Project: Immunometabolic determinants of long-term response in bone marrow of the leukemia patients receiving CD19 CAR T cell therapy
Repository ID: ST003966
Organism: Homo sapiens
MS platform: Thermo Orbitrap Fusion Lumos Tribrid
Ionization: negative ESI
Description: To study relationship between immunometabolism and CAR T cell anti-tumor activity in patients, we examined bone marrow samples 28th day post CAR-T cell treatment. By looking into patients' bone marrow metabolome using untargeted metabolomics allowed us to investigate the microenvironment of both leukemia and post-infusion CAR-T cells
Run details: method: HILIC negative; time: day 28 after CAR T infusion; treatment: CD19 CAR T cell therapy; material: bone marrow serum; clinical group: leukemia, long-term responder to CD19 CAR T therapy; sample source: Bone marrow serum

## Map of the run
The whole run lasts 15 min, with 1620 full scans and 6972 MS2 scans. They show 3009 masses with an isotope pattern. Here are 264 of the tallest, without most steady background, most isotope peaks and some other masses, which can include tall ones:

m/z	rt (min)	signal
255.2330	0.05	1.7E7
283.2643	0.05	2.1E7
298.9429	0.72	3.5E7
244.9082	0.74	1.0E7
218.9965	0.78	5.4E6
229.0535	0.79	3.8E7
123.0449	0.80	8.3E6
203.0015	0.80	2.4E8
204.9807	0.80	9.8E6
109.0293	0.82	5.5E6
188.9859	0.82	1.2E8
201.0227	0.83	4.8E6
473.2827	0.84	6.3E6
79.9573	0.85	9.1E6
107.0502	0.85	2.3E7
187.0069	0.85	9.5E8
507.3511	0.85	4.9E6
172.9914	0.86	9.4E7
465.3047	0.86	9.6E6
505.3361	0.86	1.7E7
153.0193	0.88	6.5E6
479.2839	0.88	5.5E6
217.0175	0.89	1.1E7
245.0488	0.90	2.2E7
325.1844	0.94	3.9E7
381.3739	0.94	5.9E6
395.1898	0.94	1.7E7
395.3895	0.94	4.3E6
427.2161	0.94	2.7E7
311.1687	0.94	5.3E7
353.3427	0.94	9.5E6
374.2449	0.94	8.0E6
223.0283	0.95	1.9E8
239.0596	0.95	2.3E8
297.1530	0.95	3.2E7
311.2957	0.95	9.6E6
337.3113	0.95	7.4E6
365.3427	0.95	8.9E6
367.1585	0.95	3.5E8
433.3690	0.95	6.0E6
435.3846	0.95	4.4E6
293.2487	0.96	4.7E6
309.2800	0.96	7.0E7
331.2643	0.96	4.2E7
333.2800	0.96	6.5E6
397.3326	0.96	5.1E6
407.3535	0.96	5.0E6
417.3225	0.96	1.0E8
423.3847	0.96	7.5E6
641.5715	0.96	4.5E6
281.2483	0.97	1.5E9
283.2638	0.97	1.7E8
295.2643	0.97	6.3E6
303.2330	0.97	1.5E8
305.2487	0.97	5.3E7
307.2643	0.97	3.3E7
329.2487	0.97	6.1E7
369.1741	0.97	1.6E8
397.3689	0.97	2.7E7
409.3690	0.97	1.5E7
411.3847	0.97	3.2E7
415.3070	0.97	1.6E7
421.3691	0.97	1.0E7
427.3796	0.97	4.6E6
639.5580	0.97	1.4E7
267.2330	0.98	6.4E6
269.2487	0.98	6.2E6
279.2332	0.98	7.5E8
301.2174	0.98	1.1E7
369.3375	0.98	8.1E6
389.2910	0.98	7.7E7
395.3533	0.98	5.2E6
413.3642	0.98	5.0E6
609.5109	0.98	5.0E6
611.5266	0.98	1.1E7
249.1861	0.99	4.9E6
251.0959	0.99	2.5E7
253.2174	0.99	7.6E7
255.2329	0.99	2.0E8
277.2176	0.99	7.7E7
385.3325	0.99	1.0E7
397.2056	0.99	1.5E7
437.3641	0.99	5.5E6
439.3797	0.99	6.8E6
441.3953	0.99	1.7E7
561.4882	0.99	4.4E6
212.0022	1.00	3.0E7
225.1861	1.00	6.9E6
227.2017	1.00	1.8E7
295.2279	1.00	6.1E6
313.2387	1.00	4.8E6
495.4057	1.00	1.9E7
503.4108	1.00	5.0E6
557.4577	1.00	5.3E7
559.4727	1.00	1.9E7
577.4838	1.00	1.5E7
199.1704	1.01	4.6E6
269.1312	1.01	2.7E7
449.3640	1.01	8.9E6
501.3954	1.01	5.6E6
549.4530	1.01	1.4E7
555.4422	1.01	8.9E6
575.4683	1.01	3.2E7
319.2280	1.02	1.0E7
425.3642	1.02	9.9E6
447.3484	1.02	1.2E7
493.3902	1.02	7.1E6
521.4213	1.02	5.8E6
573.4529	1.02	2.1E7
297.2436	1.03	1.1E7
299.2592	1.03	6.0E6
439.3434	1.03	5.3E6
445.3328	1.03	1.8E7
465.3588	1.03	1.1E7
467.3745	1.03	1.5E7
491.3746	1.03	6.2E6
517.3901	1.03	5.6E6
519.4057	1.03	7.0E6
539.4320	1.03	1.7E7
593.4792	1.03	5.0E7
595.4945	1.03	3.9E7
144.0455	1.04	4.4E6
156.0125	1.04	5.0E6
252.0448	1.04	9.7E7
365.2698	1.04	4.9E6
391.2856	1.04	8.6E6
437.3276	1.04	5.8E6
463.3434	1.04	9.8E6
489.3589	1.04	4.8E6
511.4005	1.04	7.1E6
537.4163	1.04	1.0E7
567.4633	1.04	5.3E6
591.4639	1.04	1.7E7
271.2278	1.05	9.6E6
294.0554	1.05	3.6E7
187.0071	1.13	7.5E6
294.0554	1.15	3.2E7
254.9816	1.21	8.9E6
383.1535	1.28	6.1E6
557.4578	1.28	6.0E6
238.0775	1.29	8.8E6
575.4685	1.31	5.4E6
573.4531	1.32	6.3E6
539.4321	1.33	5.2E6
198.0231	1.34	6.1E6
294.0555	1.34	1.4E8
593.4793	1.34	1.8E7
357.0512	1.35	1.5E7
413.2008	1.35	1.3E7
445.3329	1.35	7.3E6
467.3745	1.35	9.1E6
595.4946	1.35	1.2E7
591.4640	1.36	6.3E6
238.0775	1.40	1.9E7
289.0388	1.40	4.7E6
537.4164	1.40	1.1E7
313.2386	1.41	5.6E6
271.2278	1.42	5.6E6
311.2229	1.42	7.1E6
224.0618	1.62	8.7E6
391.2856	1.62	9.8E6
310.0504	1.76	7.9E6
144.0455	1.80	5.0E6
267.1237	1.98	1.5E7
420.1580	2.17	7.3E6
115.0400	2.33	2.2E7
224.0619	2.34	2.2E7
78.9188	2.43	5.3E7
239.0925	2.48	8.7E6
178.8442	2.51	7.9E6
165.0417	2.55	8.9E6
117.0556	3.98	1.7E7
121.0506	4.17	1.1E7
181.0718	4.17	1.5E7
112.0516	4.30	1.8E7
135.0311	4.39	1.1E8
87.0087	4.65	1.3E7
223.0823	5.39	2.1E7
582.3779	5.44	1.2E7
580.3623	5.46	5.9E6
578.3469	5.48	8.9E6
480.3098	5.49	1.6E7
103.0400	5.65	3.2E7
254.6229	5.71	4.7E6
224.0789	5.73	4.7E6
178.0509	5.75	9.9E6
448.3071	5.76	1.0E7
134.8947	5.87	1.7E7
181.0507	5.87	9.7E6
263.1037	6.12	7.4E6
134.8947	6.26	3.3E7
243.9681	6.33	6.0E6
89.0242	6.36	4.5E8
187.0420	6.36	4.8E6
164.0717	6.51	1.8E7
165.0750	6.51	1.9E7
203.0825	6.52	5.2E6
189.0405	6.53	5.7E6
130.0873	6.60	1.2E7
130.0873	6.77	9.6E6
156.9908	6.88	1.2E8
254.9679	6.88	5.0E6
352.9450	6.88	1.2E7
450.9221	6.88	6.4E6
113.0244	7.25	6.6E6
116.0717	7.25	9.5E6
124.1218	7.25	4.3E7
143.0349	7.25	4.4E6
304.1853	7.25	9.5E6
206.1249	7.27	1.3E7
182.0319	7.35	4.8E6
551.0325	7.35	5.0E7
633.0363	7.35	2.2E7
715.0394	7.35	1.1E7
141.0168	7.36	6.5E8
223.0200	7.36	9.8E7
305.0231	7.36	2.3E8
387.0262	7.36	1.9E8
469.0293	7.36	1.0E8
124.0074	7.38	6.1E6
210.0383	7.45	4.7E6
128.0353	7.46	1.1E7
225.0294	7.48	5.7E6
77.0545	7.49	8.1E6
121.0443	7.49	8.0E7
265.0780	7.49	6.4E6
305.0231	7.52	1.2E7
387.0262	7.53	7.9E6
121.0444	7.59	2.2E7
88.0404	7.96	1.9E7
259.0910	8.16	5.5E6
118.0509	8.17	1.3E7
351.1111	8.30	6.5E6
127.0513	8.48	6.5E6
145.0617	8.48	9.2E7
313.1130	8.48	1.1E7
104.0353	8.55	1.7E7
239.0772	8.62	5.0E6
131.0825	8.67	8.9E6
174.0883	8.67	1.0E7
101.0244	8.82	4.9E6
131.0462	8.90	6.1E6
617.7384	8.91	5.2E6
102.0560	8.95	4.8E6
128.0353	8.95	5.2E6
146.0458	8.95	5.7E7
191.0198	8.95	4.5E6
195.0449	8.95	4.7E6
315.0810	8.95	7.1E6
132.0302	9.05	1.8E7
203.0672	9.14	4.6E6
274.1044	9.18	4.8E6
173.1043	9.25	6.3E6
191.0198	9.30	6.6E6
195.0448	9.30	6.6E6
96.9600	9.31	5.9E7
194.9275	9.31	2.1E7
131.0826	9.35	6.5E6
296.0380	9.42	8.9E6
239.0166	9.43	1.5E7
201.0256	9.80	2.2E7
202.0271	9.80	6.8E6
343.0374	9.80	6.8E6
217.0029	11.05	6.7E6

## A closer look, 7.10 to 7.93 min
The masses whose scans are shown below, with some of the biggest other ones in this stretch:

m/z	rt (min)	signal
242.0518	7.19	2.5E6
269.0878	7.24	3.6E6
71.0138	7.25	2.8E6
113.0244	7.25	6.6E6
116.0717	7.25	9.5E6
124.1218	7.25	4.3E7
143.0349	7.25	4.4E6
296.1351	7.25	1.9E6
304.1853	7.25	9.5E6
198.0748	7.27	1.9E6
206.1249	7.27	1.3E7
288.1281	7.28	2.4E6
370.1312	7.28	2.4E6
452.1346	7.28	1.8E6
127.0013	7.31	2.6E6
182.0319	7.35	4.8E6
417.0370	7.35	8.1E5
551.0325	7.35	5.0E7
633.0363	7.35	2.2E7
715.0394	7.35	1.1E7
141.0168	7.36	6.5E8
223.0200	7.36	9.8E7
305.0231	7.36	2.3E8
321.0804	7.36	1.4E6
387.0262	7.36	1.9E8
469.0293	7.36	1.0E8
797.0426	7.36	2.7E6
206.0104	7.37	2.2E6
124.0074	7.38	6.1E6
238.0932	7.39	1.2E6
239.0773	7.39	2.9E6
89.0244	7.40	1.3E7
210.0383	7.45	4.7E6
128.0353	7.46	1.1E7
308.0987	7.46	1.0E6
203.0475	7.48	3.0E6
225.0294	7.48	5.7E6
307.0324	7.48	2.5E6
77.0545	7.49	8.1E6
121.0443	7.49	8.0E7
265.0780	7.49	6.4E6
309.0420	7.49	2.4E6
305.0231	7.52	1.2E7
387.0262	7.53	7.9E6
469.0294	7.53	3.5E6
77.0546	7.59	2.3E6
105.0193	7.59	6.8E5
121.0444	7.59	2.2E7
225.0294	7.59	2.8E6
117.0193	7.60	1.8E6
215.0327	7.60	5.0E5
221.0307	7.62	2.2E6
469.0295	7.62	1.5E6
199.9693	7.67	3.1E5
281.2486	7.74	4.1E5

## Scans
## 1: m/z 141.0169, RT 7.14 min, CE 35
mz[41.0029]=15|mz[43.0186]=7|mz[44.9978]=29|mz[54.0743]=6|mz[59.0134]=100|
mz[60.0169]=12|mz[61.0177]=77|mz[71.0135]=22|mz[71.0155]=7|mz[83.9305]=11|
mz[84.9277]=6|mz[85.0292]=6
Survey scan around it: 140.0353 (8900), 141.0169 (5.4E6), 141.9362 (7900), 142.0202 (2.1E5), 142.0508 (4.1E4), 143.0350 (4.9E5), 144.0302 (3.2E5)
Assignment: The ion is C4H6NaO4-. Another ion of the same compound would help confirm this.
Peaks: 41.0029 = C2HO- | 43.0186 = C2H3O- | 44.9978 = CHO2- | 59.0134 = C2H3O2- | 71.0135 = C3H3O2-

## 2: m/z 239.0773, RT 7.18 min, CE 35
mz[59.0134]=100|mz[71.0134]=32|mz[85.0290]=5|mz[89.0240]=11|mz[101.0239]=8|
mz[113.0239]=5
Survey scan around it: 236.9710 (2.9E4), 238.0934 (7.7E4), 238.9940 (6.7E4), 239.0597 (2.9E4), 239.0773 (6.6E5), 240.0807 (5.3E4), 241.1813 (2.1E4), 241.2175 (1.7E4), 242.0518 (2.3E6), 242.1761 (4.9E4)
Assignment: The ion is C8H15O8-.
Peaks: 59.0134 = C2H3O2- | 71.0134 = C3H3O2- | 85.0290 = C4H5O2- | 89.0240 = C3H5O3- | 101.0239 = C4H5O3- | 113.0239 = C5H5O3-

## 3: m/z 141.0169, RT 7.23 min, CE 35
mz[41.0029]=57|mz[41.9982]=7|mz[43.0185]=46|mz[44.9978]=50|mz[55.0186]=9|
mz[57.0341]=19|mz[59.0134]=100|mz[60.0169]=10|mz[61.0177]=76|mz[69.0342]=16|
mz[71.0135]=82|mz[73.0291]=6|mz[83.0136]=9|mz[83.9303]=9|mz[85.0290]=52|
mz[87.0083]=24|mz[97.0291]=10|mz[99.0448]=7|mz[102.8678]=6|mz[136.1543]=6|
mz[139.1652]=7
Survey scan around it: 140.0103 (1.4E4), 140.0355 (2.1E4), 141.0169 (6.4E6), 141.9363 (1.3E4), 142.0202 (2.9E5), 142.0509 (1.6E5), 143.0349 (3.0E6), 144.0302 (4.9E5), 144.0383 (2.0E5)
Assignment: Probably not a sample metabolite as such: salt cluster ion, C4H6O4Na-. A better scan would help confirm this.

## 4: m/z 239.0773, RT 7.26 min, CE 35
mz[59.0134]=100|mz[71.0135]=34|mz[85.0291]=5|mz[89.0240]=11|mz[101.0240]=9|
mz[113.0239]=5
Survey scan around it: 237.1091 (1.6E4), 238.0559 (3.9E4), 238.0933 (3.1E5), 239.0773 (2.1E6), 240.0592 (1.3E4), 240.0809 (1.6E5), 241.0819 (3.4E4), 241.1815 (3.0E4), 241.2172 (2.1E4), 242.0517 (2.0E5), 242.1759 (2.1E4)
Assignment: The ion is C8H15O8-.
Peaks: 59.0134 = C2H3O2- | 71.0135 = C3H3O2- | 85.0291 = C4H5O2- | 89.0240 = C3H5O3- | 101.0240 = C4H5O3- | 113.0239 = C5H5O3-

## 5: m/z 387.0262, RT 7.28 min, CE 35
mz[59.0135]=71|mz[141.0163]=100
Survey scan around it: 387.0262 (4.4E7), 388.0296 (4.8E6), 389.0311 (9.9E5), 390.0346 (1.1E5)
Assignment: Probably not a sample metabolite as such: salt cluster ion, C10H15O10Na4-.

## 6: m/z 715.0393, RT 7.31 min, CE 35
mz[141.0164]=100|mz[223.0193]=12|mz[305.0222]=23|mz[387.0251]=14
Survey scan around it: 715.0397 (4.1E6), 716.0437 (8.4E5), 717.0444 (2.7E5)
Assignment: Probably not a sample metabolite as such: salt cluster ion, C18H27O18Na8-.

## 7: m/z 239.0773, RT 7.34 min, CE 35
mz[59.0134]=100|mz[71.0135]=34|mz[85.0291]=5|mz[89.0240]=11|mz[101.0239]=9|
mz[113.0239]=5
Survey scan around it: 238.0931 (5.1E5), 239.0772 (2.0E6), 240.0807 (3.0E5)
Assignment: The ion is C8H15O8-.
Peaks: 59.0134 = C2H3O2- | 71.0135 = C3H3O2- | 85.0291 = C4H5O2- | 89.0240 = C3H5O3- | 101.0239 = C4H5O3- | 113.0239 = C5H5O3-

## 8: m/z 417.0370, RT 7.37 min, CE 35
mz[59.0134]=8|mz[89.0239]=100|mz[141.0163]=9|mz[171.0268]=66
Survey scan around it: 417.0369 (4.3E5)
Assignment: Small ions: 89.0239 C3H5O3-, 59.0134 C2H3O2-. Commonly read as 89.0239 (lactate), though other structures fit. Ranked ion formulas (unconfirmed): C16H12F3N2O6S- 0.15.

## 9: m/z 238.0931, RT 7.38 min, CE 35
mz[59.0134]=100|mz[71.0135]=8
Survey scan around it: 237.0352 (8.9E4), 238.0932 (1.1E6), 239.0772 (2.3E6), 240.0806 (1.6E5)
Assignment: The ion is C8H16NO7-.
Peaks: 59.0134 = C2H3O2- | 71.0135 = C3H3O2-

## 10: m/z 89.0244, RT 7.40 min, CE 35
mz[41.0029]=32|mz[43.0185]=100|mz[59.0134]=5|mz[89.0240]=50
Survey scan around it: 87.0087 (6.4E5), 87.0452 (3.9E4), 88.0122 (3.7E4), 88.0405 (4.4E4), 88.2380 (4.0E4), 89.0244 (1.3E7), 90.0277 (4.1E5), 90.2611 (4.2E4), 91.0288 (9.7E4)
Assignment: The ion is C3H5O3-.
Peaks: 41.0029 = C2HO- | 43.0185 = C2H3O- | 59.0134 = C2H3O2- | 89.0240 = C3H5O3- precursor

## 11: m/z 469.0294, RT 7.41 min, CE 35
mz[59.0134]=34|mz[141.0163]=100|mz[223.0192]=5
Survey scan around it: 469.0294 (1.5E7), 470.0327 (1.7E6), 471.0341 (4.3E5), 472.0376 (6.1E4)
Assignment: Probably not a sample metabolite as such: salt cluster ion, C12H18O12Na5-.

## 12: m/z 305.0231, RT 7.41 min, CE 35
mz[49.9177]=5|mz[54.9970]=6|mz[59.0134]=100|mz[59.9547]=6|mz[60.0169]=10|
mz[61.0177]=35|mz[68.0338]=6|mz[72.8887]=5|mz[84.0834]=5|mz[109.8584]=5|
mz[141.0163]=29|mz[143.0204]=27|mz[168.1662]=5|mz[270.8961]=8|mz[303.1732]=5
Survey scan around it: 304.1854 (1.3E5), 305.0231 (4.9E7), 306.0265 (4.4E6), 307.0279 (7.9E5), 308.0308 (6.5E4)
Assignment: Probably not a sample metabolite as such: salt cluster ion, C8H12O8Na3-.

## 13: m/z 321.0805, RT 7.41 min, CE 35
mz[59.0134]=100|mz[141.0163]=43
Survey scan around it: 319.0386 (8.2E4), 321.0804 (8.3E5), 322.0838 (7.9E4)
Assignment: Best ion formula, uncertain: C16H15O7-. The selected precursor is its M+2 isotope peak.

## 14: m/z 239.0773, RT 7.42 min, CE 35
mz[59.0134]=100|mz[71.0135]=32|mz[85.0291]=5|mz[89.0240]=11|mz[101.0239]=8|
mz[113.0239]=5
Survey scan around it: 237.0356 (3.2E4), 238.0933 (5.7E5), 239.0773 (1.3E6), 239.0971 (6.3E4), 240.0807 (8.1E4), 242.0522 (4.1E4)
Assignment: The ion is C8H15O8-.
Peaks: 59.0134 = C2H3O2- | 71.0135 = C3H3O2- | 85.0291 = C4H5O2- | 89.0240 = C3H5O3- | 101.0239 = C4H5O3- | 113.0239 = C5H5O3-

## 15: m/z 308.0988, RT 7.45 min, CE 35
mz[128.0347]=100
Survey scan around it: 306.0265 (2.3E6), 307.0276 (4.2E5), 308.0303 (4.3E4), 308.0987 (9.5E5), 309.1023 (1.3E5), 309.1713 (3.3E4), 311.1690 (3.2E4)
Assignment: Likely formula C11H19NO9 ([M-H]-, ion C11H18NO9-).
Candidates for C11H19NO9 [M-H]-, with the chance of each: 0.21 NC(CCC(=O)OC1OC(CO)C(O)C(O)C1O)C(=O)O | 0.05 NC(CCC(=O)OC(C=O)C(O)C(O)C(O)CO)C(=O)O | 0.05 NC(CCC(=O)O)C(=O)OCC(O)C(O)C(O)C(O)C=O | 0.69 none of these
Peaks: 128.0347 = C5H6NO3-

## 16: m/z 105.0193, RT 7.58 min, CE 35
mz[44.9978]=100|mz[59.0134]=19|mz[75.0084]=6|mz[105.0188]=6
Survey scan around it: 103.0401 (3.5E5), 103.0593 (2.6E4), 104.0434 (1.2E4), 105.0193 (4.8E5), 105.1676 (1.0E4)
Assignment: The ion is C3H5O4-.
Peaks: 44.9978 = CHO2- | 59.0134 = C2H3O2- | 75.0084 = C2H3O3- | 105.0188 = C3H5O4- precursor

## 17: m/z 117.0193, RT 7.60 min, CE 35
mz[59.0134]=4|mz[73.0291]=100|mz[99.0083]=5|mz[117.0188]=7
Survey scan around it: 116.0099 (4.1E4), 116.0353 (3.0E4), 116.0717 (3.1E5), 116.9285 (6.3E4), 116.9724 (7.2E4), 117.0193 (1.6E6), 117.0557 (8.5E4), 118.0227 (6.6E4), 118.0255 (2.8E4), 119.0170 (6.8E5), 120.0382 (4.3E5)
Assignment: The ion is C4H5O4-.
Peaks: 59.0134 = C2H3O2- | 73.0291 = C3H5O2- | 99.0083 = C4H3O3- | 117.0188 = C4H5O4- precursor

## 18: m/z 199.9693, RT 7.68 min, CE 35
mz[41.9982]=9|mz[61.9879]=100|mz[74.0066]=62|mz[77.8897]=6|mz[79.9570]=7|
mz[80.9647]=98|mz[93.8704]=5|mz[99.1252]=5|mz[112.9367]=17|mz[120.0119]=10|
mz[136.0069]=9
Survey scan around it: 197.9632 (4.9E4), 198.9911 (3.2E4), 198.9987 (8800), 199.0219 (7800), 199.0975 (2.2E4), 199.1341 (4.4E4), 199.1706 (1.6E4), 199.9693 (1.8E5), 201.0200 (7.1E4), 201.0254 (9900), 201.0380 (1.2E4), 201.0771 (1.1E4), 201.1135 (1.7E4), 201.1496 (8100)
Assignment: The ion is C3H6NO5S2-. Class: Carboxylic acids and derivatives.
Peaks: 41.9982 = CNO- | 74.0066 = C2H4NS- | 80.9647 = HO3S- | 112.9367 = HO3S2- | 120.0119 = C3H6NO2S- | 136.0069 = C3H6NO3S-

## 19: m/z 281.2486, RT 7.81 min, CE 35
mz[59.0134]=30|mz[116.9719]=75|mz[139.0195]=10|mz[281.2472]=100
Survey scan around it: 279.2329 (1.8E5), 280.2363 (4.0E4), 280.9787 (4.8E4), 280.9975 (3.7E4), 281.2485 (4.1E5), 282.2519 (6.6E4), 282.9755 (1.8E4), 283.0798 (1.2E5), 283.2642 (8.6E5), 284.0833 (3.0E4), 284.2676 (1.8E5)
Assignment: Best ion formula, uncertain: C18H33O2-.

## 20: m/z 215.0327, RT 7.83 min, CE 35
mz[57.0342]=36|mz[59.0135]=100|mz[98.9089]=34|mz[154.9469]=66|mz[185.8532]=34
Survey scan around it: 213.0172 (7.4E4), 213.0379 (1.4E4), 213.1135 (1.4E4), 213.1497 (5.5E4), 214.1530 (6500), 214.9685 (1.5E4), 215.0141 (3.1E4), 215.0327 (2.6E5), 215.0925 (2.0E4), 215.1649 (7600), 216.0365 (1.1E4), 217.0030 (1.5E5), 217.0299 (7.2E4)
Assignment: Best ion formula, uncertain: C5H12O7P-.
Peaks: 57.0342 = C3H5O- | 59.0135 = C2H3O2-

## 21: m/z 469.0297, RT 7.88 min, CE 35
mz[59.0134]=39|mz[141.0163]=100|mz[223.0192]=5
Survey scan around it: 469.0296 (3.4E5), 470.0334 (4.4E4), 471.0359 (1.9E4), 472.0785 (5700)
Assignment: Probably not a sample metabolite as such: salt cluster ion, C12H18O12Na5-.

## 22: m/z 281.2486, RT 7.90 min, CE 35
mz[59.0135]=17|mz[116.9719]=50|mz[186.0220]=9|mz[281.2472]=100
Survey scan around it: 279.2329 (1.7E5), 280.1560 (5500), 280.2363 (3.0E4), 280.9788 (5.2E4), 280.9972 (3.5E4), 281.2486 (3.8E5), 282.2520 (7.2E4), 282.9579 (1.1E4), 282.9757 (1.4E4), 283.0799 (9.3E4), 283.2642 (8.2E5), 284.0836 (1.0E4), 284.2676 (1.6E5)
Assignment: Best ion formula, uncertain: C18H33O2-.

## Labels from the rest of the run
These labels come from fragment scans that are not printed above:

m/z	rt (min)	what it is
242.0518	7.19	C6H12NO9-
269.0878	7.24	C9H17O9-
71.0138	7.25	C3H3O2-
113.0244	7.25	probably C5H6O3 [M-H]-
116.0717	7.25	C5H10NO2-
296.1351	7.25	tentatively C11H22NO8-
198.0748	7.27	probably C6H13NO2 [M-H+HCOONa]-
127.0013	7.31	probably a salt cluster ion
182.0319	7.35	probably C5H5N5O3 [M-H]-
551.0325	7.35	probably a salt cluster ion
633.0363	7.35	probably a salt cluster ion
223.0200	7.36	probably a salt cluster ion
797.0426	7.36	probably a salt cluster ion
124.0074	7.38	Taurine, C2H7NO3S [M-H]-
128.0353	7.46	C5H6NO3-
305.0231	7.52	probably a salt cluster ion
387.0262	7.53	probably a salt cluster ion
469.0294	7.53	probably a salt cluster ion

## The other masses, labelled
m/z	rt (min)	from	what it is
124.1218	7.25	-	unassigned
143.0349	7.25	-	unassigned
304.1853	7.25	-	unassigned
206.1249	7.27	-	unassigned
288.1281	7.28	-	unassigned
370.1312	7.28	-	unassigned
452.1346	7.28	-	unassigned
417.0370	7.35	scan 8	unassigned
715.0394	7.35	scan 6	probably a salt cluster ion
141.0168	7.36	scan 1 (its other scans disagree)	probably C4H6NaO4-
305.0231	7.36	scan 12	probably a salt cluster ion
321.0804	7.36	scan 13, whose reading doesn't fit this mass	unassigned
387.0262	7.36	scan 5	probably a salt cluster ion
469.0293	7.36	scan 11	probably a salt cluster ion
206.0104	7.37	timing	probably [M-H+CH3COONa]- of the molecule that gives 124.0074 (Taurine)
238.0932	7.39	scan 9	C8H16NO7-
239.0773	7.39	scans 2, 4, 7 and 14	C8H15O8-
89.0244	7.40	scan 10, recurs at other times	C3H5O3- (perhaps background, or a peak's tail)
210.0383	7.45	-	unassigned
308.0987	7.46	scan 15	probably C11H19NO9 [M-H]-
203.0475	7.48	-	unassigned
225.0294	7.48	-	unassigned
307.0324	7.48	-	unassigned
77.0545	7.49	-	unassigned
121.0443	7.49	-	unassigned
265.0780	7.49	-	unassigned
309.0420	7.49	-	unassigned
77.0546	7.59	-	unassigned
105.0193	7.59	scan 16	C3H5O4-
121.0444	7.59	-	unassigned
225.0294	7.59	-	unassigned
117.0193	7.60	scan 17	C4H5O4-
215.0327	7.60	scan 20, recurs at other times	tentatively C5H12O7P- (perhaps background, or a peak's tail)
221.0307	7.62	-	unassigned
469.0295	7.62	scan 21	probably a salt cluster ion
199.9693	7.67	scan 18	C3H6NO5S2-
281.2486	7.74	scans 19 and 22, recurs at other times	tentatively C18H33O2- (perhaps background, or a peak's tail)

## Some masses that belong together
- At 7.38 min, 2 masses probably come from one molecule, Taurine (C2H7NO3S): 124.0074 [M-H]- and 206.0104 [M-H+CH3COONa]-.